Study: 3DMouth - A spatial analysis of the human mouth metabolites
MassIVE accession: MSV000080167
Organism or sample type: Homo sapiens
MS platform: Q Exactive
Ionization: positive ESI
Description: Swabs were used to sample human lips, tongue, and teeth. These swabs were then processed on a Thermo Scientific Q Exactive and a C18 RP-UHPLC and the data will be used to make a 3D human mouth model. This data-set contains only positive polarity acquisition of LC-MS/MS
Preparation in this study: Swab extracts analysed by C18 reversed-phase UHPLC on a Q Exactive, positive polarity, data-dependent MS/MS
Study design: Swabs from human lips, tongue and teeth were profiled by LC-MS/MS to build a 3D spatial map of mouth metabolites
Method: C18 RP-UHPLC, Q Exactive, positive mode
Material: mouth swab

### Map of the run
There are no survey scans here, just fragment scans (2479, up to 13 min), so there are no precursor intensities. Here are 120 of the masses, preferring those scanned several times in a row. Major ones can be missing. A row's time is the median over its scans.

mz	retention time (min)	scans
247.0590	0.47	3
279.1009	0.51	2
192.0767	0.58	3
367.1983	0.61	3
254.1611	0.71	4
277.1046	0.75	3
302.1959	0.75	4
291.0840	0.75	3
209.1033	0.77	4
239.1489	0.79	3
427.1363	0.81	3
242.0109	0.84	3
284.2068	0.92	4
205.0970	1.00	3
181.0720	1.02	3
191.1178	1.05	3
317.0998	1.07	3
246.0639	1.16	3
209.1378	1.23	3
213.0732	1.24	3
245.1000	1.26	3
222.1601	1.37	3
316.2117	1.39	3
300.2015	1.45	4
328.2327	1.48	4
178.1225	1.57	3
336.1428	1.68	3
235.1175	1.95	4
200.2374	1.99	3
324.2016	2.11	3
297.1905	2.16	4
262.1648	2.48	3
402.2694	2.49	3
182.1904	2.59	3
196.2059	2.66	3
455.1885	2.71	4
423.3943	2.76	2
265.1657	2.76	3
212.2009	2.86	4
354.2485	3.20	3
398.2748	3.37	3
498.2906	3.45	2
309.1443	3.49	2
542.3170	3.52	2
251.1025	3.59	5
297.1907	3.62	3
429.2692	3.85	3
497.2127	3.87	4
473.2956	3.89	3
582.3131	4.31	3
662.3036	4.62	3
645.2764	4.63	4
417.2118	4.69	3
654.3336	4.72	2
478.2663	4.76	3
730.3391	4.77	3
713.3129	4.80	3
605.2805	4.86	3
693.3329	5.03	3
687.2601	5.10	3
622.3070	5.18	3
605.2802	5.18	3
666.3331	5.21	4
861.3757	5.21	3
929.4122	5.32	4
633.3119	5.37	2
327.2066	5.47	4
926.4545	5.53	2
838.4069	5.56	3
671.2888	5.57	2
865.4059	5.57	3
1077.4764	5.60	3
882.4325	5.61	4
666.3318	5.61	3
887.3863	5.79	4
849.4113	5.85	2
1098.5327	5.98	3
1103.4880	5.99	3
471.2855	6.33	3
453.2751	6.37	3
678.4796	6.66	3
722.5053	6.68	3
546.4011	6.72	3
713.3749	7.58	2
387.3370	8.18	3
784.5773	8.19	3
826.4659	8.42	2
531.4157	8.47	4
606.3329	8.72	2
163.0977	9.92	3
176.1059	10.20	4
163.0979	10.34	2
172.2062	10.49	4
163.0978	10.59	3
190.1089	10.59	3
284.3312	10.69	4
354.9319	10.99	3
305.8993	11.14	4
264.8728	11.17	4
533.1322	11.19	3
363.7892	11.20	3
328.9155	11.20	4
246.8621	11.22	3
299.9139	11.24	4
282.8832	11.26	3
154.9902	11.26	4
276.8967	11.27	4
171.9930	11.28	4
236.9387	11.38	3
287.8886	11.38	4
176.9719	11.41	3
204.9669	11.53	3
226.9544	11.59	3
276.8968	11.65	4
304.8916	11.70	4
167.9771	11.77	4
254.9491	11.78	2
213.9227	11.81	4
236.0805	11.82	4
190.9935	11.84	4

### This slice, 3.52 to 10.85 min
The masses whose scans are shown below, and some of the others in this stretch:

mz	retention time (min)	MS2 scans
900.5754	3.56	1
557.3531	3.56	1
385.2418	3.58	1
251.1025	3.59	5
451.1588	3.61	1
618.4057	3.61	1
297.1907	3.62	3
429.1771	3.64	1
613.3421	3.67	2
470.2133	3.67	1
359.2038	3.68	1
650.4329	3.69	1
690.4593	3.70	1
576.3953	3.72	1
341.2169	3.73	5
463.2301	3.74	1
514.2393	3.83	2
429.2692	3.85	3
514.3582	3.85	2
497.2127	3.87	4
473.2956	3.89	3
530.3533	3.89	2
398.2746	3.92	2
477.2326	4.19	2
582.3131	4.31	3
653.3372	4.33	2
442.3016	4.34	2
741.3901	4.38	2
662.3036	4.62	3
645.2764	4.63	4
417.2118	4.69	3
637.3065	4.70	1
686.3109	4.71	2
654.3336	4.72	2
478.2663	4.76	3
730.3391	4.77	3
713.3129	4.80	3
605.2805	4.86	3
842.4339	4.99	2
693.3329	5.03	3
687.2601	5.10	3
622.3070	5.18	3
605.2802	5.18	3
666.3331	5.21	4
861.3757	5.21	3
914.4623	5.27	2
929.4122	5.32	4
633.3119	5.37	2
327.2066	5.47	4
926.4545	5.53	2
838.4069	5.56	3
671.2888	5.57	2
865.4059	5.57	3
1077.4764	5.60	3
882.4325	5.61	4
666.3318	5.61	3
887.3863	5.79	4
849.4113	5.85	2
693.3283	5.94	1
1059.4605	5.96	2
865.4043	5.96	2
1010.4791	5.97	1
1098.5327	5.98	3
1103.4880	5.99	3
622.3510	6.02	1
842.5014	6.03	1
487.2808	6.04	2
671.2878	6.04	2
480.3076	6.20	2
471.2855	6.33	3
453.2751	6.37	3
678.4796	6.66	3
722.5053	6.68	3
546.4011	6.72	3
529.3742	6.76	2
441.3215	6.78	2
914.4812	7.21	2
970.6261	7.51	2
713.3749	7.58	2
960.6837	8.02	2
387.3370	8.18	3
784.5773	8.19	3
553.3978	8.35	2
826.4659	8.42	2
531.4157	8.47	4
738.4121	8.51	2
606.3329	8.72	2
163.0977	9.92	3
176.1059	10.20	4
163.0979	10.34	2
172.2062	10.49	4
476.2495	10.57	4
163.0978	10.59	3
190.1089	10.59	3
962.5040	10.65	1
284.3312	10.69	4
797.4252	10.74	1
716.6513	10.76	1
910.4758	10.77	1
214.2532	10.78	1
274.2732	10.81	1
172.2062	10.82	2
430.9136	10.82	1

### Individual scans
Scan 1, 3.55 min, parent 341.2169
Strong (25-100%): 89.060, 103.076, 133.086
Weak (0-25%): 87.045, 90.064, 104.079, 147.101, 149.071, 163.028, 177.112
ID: Tentatively COCCOCCOCCOCCOCCOCCOCCO or a related isomer (C15H32O8, [M+H]+). (p = 0.52). Likely class: Organooxygen compounds.
Fragment ions: 177.112 C8H17O4+ | 147.101 C7H15O3+ | 103.076 C5H11O2+ | 89.060 C4H9O2+
Structure candidates for C15H32O8 [M+H]+, most likely first: COCCOCCOCCOCCOCCOCCOCCO: 0.50 | not listed: 0.50

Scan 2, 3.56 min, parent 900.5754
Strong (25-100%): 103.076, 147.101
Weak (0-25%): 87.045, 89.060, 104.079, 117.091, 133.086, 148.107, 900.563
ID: Likely formula C40H82O20 ([M+NH4]+, ion C40H86NO20+). (p = 0.80).
Fragment ions: 147.101 C7H15O3+ | 117.091 C6H13O2+ | 103.076 C5H11O2+ | 89.060 C4H9O2+ | 87.045 C4H7O2+
Structure candidates for C40H82O20 [M+NH4]+, most likely first: COCCOCCOCCOCCOCCOCCOCCOCCOCCOCCOCCOCCOCCOCCOCCOCCOCCOCCOCCOC (in silico): 0.17 | not listed: 0.83

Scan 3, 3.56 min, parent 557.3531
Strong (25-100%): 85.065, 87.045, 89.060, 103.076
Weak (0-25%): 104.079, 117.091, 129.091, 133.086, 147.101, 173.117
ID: [M+H]+ of C26H52O12; best candidate, uncertain: C=CCOCCOCCOCCOCCOCCOCCOCCOCCOCCOCCOCCOC. (p = 0.61). Likely class: Organooxygen compounds.
Fragment ions: 173.117 C9H17O3+ | 147.101 C7H15O3+ | 129.091 C7H13O2+ | 117.091 C6H13O2+ | 103.076 C5H11O2+ | 89.060 C4H9O2+ | 87.045 C4H7O2+ | 85.065 C5H9O+
Structure candidates for C26H52O12 [M+H]+, most likely first: C=CCOCCOCCOCCOCCOCCOCCOCCOCCOCCOCCOCCOC: 0.61 | COCCOCCOCCOCCOCCOCCOCCOCCOCCOCCOC1CCCCO1: 0.06 | C=COCCCOCCOCCOCCOCCOCCOCCOCCOCCOCCOCCOC: 0.03 | not listed: 0.30

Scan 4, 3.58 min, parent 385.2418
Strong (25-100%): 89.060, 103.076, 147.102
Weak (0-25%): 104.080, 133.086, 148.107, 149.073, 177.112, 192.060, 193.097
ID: [M+H]+ of C17H36O9; best candidate, uncertain: COCCOCCOCCOCCOCCOCCOCCOCCO. (p = 0.52). Likely class: Organooxygen compounds.
Fragment ions: 147.102 C7H15O3+ | 103.076 C5H11O2+ | 89.060 C4H9O2+
Structure candidates for C17H36O9 [M+H]+, most likely first: COCCOCCOCCOCCOCCOCCOCCOCCO: 0.52 | not listed: 0.48

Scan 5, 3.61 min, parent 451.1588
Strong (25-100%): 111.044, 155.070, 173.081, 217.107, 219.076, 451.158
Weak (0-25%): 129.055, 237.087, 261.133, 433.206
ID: Formula candidates: C21H22F3N4O4+, score 0.11. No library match.

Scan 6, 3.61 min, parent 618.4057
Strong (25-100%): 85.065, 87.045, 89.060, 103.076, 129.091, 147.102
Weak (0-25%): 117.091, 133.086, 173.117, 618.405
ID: [M+NH4]+ of C28H56O13; best candidate, uncertain: C=CCOCCOCCOCCOCCOCCOCCOCCOCCOCCOCCOCCOCCOC. (p = 0.58). Likely class: Organooxygen compounds.
Fragment ions: 618.405 C28H60NO13+ (precursor) | 173.117 C9H17O3+ | 147.102 C7H15O3+ | 129.091 C7H13O2+ | 117.091 C6H13O2+ | 103.076 C5H11O2+ | 89.060 C4H9O2+ | 87.045 C4H7O2+ | 85.065 C5H9O+
Structure candidates for C28H56O13 [M+NH4]+, most likely first: C=CCOCCOCCOCCOCCOCCOCCOCCOCCOCCOCCOCCOCCOC: 0.58 | COCCOCCOCCOCCOCCOCCOCCOCCOCCOCCOCCOC1CCCCO1: 0.05 | C=COCCCOCCOCCOCCOCCOCCOCCOCCOCCOCCOCCOCCOC: 0.03 | not listed: 0.34

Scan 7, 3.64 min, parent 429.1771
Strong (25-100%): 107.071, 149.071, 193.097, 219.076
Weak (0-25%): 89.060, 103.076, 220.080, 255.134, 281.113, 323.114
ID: Tentative composition C21H25N4O6+. (p = 0.56).
Fragment ions: 323.114 C17H15N4O3+ | 281.113 C13H17N2O5+ | 255.134 C12H19N2O4+ | 219.076 C11H11N2O3+ | 193.097 C10H13N2O2+ | 149.071 C8H9N2O+ | 107.071 C4H11O3+ | 103.076 C5H11O2+
Structure candidates for C21H24N4O6 [M+H]+, most likely first: Cc1ccc(NC(=O)Nc2ccc(C)c(NC(=O)OCCOCCO)c2)cc1N=C=O (in silico): 0.14 | not listed: 0.86

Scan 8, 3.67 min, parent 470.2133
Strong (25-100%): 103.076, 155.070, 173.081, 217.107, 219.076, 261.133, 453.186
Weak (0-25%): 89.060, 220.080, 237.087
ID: Formula candidates: C21H32N3O9+, score 0.88. If C21H32N3O9+: assigned product ions: 453.186 C21H29N2O9+, 237.087 C11H13N2O4+, 219.076 C11H11N2O3+, 217.107 C10H17O5+, 103.076 C5H11O2+, 89.060 C4H9O2+. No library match.

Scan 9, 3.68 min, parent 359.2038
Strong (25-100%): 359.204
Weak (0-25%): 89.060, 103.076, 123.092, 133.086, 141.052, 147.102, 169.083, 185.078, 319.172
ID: Likely formula C16H32O7 ([M+Na]+, ion C16H32NaO7+). (p = 0.82). Likely class: Organooxygen compounds.
Fragment ions: 359.204 C16H32NaO7+ (precursor) | 319.172 C13H28NaO7+ (loss of C3H4) | 185.078 C7H14NaO4+ | 169.083 C7H14NaO3+ | 147.102 C7H15O3+ | 141.052 C5H10NaO3+ | 103.076 C5H11O2+ | 89.060 C4H9O2+

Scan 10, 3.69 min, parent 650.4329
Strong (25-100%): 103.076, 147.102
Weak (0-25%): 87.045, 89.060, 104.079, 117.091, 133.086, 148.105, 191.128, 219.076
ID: Likely formula C29H60O14 ([M+NH4]+, ion C29H64NO14+). (p = 0.84). Likely class: Organooxygen compounds.
Fragment ions: 147.102 C7H15O3+ | 103.076 C5H11O2+ | 89.060 C4H9O2+
Structure candidates for C29H60O14 [M+NH4]+, most likely first: CCOCCOCCOCCOCCOCCOCCOCCOCCOCCOCCOCCOCCOCCOC: 0.23 | not listed: 0.77

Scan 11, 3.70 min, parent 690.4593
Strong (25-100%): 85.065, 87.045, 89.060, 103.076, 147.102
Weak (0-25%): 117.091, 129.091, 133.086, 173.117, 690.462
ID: Tentative composition C32H68NO14+. (p = 0.52).
Fragment ions: 690.462 C32H68NO14+ (precursor) | 173.117 C9H17O3+ | 147.102 C7H15O3+ | 129.091 C7H13O2+ | 117.091 C6H13O2+ | 103.076 C5H11O2+ | 89.060 C4H9O2+ | 87.045 C4H7O2+ | 85.065 C5H9O+

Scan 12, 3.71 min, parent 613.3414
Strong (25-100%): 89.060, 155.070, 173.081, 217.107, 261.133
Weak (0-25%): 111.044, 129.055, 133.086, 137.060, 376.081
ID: Likely formula C28H52O14 ([M+H]+, ion C28H53O14+). (p = 0.89).
Fragment ions: 261.133 C12H21O6+ | 217.107 C10H17O5+ | 137.060 C8H9O2+ | 129.055 C6H9O3+ | 111.044 C6H7O2+ | 89.060 C4H9O2+

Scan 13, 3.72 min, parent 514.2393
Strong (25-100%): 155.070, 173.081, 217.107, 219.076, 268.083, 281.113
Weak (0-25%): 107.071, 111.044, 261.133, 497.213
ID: Tentative composition C23H36N3O10+. (p = 0.53).
Fragment ions: 497.213 C23H33N2O10+ (loss of NH3) | 281.113 C13H17N2O5+ | 268.083 C12H14NO6+ | 219.076 C11H11N2O3+ | 217.107 C10H17O5+ | 111.044 C6H7O2+ | 107.071 C4H11O3+

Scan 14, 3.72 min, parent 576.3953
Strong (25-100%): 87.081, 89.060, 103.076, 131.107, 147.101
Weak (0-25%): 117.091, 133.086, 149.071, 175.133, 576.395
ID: Likely formula C26H54O12 ([M+NH4]+, ion C26H58NO12+). (p = 0.72). Likely class: Organooxygen compounds.
Fragment ions: 576.395 C26H58NO12+ (precursor) | 175.133 C9H19O3+ | 147.101 C7H15O3+ | 131.107 C7H15O2+ | 117.091 C6H13O2+ | 103.076 C5H11O2+ | 89.060 C4H9O2+ | 87.081 C5H11O+
Structure candidates for C26H54O12 [M+NH4]+, most likely first: COCCOCCOCCOCCOCCOCCOCCOCCOCCOCCOCCOC(C)C: 0.28 | CCCOCCOCCOCCOCCOCCOCCOCCOCCOCCOCCOCCOC: 0.10 | CCOCCOCCOCCOCCOCCOCCOCCOCCOCCOCCOCCOCC: 0.03 | not listed: 0.59

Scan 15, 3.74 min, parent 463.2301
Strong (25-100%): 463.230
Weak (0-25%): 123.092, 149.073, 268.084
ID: Tentative composition C20H40KO9+. Another ion of the same compound would help confirm this.

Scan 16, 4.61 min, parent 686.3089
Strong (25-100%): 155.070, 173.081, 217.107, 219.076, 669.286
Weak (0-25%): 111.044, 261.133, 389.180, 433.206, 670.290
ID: Level 4: C36H41FN7O6+.
Fragment ions: 669.286 C36H38FN6O6+ (loss of NH3) | 219.076 C11H11N2O3+ | 111.044 C6H7O2+

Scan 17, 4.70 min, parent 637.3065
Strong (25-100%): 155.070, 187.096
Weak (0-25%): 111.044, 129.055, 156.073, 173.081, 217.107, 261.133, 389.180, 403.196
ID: Likely formula C29H48O15 ([M+H]+, ion C29H49O15+). (p = 0.78).
Fragment ions: 403.196 C19H31O9+ | 389.180 C18H29O9+ | 261.133 C12H21O6+ | 217.107 C10H17O5+ | 187.096 C9H15O4+ | 129.055 C6H9O3+ | 111.044 C6H7O2+
Structure candidates for C29H48O15 [M+H]+, most likely first: COC(=O)CCCCC(=O)OCCOCCOC(=O)CCCCC(=O)OCCOCCOC(=O)CCCCC(=O)OCCO (in silico): 0.13 | not listed: 0.87

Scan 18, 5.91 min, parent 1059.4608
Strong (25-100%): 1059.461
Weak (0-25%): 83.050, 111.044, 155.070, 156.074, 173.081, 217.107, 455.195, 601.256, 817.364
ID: Likely formula C48H76O24 ([M+Na]+, ion C48H76NaO24+). Another ion of the same compound would help confirm this. (p = 0.72).
Fragment ions: 1059.461 C48H76NaO24+ (precursor) | 817.364 C40H58NaO16+ | 601.256 C21H45O19+ | 455.195 C22H31O10+ | 217.107 C10H17O5+ | 111.044 C6H7O2+

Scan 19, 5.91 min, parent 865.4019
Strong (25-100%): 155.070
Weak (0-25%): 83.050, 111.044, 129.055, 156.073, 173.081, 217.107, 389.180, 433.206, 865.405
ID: Tentative composition C40H65O20+. (p = 0.81).
Fragment ions: 865.405 C40H65O20+ (precursor) | 433.206 C20H33O10+ | 389.180 C18H29O9+ | 217.107 C10H17O5+ | 129.055 C6H9O3+ | 111.044 C6H7O2+ | 83.050 C5H7O+

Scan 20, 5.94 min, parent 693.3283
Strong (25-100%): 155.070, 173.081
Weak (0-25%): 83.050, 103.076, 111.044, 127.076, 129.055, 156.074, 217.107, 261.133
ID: Likely formula C32H52O16 ([M+H]+, ion C32H53O16+). (p = 0.77).
Fragment ions: 261.133 C12H21O6+ | 217.107 C10H17O5+ | 129.055 C6H9O3+ | 127.076 C7H11O2+ | 111.044 C6H7O2+ | 103.076 C5H11O2+ | 83.050 C5H7O+

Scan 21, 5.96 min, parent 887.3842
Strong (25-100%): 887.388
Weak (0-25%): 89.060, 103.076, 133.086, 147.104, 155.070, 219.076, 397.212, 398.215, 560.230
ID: Likely formula C40H64O20 ([M+Na]+, ion C40H64NaO20+). Another ion of the same compound would help confirm this. (p = 0.82).
Fragment ions: 887.388 C40H64NaO20+ (precursor) | 103.076 C5H11O2+ | 89.060 C4H9O2+

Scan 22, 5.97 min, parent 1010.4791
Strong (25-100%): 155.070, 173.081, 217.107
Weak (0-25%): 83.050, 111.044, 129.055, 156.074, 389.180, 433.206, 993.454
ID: Tentative composition C46H76NO23+. (p = 0.58).
Fragment ions: 993.454 C46H73O23+ (loss of NH3) | 389.180 C18H29O9+ | 217.107 C10H17O5+ | 129.055 C6H9O3+ | 111.044 C6H7O2+ | 83.050 C5H7O+

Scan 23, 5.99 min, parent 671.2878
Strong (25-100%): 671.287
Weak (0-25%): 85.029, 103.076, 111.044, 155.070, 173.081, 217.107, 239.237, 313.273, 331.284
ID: Likely formula C30H48O15 ([M+Na]+, ion C30H48NaO15+). Another ion of the same compound would help confirm this. (p = 0.75).
Fragment ions: 671.287 C30H48NaO15+ (precursor) | 331.284 C19H39O4+ | 313.273 C19H37O3+ | 239.237 C16H31O+ | 217.107 C10H17O5+ | 111.044 C6H7O2+ | 103.076 C5H11O2+ | 85.029 C4H5O2+

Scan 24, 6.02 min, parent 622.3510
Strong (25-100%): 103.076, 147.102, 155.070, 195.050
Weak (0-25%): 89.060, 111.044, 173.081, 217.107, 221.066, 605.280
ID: Low-mass fragments fit 103.076 C5H11O2+, 89.060 C4H9O2+. No confident formula. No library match.

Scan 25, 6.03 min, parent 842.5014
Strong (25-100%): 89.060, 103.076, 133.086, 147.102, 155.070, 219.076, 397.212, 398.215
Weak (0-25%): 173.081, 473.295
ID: Low-mass fragments fit 103.076 C5H11O2+, 89.060 C4H9O2+. Commonly read as 89.060 (polyethylene glycol unit), though other structures fit. No confident formula. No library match.

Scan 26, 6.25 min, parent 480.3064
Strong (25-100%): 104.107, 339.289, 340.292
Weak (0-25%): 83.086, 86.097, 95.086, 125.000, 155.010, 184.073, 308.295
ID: Ion formula C23H47NO7P+; adduct and structure open. (p = 1.00). Likely class: Glycerophospholipids.
Fragment ions: 339.289 C21H39O3+ | 308.295 C20H38NO+ | 184.073 C5H15NO4P+ | 155.010 C3H8O5P+ | 125.000 C2H6O4P+ | 104.107 C5H14NO+ | 95.086 C7H11+ | 86.097 C5H12N+ | 83.086 C6H11+

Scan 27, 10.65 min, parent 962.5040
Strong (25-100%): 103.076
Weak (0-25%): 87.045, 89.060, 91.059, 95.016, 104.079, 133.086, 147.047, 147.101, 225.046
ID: Low-mass fragments fit 103.076 C5H11O2+, 89.060 C4H9O2+. No confident formula. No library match.

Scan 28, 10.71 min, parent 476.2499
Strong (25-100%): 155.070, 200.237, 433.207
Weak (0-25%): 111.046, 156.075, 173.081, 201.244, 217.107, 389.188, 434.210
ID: Formula candidates: C22H38NO10+, score 0.54. Top candidate: [M+NH4]+ of C22H34O10. If C22H38NO10+: assigned ions: 433.207 C20H33O10+, 217.107 C10H17O5+, 200.237 C13H30N+. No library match.

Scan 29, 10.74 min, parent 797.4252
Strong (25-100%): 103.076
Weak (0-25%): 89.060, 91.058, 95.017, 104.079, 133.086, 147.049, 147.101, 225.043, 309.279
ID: Low-mass fragments fit 103.076 C5H11O2+, 89.060 C4H9O2+. No confident formula. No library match.

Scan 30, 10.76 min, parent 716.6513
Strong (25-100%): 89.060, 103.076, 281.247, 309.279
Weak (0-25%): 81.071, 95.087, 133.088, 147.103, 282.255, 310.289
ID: Low-mass fragments fit 103.076 C5H11O2+, 95.087 C7H11+, 89.060 C4H9O2+. Commonly read as 89.060 (polyethylene glycol unit), though other structures fit. No confident formula. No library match.

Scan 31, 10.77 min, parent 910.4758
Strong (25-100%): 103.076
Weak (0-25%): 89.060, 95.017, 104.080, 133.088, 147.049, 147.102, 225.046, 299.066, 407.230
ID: Low-mass fragments fit 103.076 C5H11O2+, 89.060 C4H9O2+. No confident formula. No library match.

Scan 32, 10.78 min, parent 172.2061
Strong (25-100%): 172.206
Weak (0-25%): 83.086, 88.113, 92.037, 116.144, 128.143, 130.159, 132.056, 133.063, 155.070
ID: Likely formula C11H25N ([M+H]+, ion C11H26N+). (p = 0.83). Likely class: Organonitrogen compounds.
Fragment ions: 172.206 C11H26N+ (precursor) | 130.159 C8H20N+ (loss of C3H6) | 128.143 C8H18N+ (loss of C3H8) | 116.144 C7H18N+ (loss of C4H8) | 88.113 C5H14N+ (loss of C6H12) | 83.086 C6H11+

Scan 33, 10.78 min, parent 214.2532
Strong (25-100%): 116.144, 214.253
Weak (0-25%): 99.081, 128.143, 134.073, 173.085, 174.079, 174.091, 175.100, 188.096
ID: Tentative composition C14H32N+. A better scan would help confirm this.

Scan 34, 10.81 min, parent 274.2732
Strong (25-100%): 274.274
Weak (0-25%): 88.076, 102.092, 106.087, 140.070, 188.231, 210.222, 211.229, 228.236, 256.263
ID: Ion formula C16H36NO2+; adduct and structure open. A better scan would help confirm this. (p = 0.90).
Fragment ions: 274.274 C16H36NO2+ (precursor) | 256.263 C16H34NO+ (loss of H2O) | 210.222 C14H28N+ | 106.087 C4H12NO2+ | 102.092 C5H12NO+ | 88.076 C4H10NO+
Structure candidates, most likely first: Palmitic acid, CCCCCCCCCCCCCCCC(=O)O as [M+NH4]+: 0.29 | Lauryldiethanolamine, CCCCCCCCCCCCN(CCO)CCO as [M+H]+: 0.11 | not listed: 0.60

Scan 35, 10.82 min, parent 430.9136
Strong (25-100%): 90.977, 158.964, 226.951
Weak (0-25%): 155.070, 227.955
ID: Likely salt cluster ion. (p = 0.84)

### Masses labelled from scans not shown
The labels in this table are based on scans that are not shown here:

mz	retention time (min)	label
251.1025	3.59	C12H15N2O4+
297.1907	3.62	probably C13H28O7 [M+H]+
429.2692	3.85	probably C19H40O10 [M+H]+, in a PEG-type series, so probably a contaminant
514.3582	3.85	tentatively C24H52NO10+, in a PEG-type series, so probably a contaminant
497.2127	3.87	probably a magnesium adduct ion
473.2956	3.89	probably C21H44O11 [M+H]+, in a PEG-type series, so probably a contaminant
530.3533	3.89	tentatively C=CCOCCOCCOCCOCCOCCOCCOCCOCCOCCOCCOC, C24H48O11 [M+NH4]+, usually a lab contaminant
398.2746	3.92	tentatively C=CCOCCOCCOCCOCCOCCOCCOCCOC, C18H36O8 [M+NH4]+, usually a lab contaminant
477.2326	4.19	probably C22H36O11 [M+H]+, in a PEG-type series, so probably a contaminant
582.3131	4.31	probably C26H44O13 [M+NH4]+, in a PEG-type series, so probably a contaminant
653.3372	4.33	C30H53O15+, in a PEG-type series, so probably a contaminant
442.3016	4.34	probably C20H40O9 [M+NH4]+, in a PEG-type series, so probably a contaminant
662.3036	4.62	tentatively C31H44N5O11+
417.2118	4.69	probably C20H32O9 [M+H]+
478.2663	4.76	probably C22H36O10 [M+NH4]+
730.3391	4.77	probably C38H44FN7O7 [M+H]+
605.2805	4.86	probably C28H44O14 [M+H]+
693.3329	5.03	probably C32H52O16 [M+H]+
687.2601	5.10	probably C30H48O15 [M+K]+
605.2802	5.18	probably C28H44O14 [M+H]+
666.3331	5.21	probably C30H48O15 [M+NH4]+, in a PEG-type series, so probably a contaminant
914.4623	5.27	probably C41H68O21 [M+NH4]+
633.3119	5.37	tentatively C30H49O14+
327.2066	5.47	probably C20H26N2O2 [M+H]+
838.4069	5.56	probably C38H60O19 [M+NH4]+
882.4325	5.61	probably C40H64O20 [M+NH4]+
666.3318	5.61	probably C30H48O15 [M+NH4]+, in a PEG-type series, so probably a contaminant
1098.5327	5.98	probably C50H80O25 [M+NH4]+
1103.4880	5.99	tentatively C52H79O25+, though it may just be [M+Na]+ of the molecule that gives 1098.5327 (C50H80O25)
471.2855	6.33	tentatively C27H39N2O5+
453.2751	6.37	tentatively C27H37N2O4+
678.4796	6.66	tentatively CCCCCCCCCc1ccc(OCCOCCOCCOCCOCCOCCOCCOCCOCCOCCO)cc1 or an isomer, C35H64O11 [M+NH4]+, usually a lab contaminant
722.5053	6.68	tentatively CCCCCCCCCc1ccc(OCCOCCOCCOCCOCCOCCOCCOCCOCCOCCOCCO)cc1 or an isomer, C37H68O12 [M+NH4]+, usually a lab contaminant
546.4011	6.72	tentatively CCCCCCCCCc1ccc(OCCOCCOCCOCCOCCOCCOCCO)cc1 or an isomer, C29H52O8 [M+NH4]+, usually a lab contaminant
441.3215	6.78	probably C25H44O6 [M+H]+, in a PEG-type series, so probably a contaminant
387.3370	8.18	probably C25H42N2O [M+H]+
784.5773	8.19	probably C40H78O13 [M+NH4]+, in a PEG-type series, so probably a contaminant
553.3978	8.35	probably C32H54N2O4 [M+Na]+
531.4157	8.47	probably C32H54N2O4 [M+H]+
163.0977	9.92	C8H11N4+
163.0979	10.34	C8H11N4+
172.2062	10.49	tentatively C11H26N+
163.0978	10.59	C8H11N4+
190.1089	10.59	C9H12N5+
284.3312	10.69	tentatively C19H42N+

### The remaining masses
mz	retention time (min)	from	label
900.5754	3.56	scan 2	probably C40H82O20 [M+NH4]+
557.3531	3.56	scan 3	tentatively C=CCOCCOCCOCCOCCOCCOCCOCCOCCOCCOCCOCCOC, C26H52O12 [M+H]+, usually a lab contaminant
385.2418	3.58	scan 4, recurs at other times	tentatively COCCOCCOCCOCCOCCOCCOCCOCCO, C17H36O9 [M+H]+, usually a lab contaminant (perhaps background, or a peak's tail)
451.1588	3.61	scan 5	unlabelled
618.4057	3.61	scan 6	tentatively C=CCOCCOCCOCCOCCOCCOCCOCCOCCOCCOCCOCCOCCOC, C28H56O13 [M+NH4]+, usually a lab contaminant
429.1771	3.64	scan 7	tentatively C21H25N4O6+
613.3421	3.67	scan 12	probably C28H52O14 [M+H]+, in a PEG-type series, so probably a contaminant
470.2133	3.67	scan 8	unlabelled
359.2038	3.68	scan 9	probably C16H32O7 [M+Na]+
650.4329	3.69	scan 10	probably C29H60O14 [M+NH4]+, in a PEG-type series, so probably a contaminant
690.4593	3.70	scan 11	tentatively C32H68NO14+
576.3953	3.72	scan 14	probably C26H54O12 [M+NH4]+, in a PEG-type series, so probably a contaminant
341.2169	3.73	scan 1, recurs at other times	tentatively COCCOCCOCCOCCOCCOCCOCCO or an isomer, C15H32O8 [M+H]+, usually a lab contaminant (perhaps background, or a peak's tail)
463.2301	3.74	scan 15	tentatively C20H40KO9+, in a PEG-type series, so probably a contaminant
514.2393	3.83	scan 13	tentatively C23H36N3O10+
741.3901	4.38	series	probably a PEG-type polymer or detergent, one of a series with steps of C2H4O
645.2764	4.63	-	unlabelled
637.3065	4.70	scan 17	probably C29H48O15 [M+H]+
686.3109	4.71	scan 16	C36H41FN7O6+
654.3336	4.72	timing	probably [M+NH4]+ of the molecule that gives 637.3065 (C29H48O15)
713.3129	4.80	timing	probably [M+H-NH3]+ of the molecule that gives 730.3391 (C38H44FN7O7)
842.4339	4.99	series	probably a PEG-type polymer or detergent, one of a series with steps of C2H4O
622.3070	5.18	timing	probably [M+NH4]+ of the molecule that gives 605.2802 (C28H44O14)
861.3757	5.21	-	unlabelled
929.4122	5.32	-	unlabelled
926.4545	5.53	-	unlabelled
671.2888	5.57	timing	probably [M+Na]+ of the molecule that gives 666.3318 (C30H48O15), in a PEG-type series, so probably a contaminant
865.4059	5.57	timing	probably [M+H]+ of the molecule that gives 882.4325 (C40H64O20)
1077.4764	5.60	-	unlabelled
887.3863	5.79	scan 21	probably C40H64O20 [M+Na]+
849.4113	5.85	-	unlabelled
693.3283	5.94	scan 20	probably C32H52O16 [M+H]+
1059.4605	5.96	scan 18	probably C48H76O24 [M+Na]+
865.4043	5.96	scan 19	tentatively C40H65O20+
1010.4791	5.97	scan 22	tentatively C46H76NO23+
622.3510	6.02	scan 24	unlabelled
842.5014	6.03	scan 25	unlabelled
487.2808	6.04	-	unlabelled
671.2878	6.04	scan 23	probably C30H48O15 [M+Na]+
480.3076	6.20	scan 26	C23H47NO7P+
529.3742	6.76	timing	probably [M+H]+ of the molecule that gives 546.4011 (tentatively CCCCCCCCCc1ccc(OCCOCCOCCOCCOCCOCCOCCO)cc1 or an isomer), usually a lab contaminant
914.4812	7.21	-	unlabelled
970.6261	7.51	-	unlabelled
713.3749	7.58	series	probably a PEG-type polymer or detergent, one of a series with steps of C2H4O
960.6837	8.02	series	probably a PEG-type polymer or detergent, one of a series with steps of C2H4O
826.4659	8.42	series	probably a PEG-type polymer or detergent, one of a series with steps of C2H4O
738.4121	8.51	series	probably a PEG-type polymer or detergent, one of a series with steps of C2H4O
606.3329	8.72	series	probably a PEG-type polymer or detergent, one of a series with steps of C2H4O
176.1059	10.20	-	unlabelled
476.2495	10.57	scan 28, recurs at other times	unlabelled (perhaps background, or a peak's tail)
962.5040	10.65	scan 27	unlabelled
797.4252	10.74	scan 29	unlabelled
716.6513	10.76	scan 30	unlabelled
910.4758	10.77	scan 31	unlabelled
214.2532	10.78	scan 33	tentatively C14H32N+
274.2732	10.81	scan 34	probably C16H36NO2+
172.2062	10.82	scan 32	probably C11H25N [M+H]+
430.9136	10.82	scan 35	probably a salt cluster ion

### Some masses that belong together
- At 4.70 min, 2 masses probably come from one molecule, C29H48O15: 637.3065 [M+H]+ and 654.3336 [M+NH4]+.
- At 4.77 min, 2 masses probably come from one molecule, C38H44FN7O7: 730.3391 [M+H]+ and 713.3129 [M+H-NH3]+.
- At 5.18 min, 2 masses probably come from one molecule, C28H44O14: 605.2802 [M+H]+ and 622.3070 [M+NH4]+.
- At 5.61 min, 2 masses probably come from one molecule, C40H64O20: 882.4325 [M+NH4]+ and 865.4059 [M+H]+.
- At 5.61 min, 2 masses probably come from one molecule, C30H48O15, in a PEG-type series, so probably a contaminant: 666.3318 [M+NH4]+ and 671.2888 [M+Na]+.
- At 6.72 min, 2 masses probably come from one molecule, tentatively CCCCCCCCCc1ccc(OCCOCCOCCOCCOCCOCCOCCO)cc1 or an isomer (C29H52O8), usually a lab contaminant: 546.4011 [M+NH4]+ and 529.3742 [M+H]+.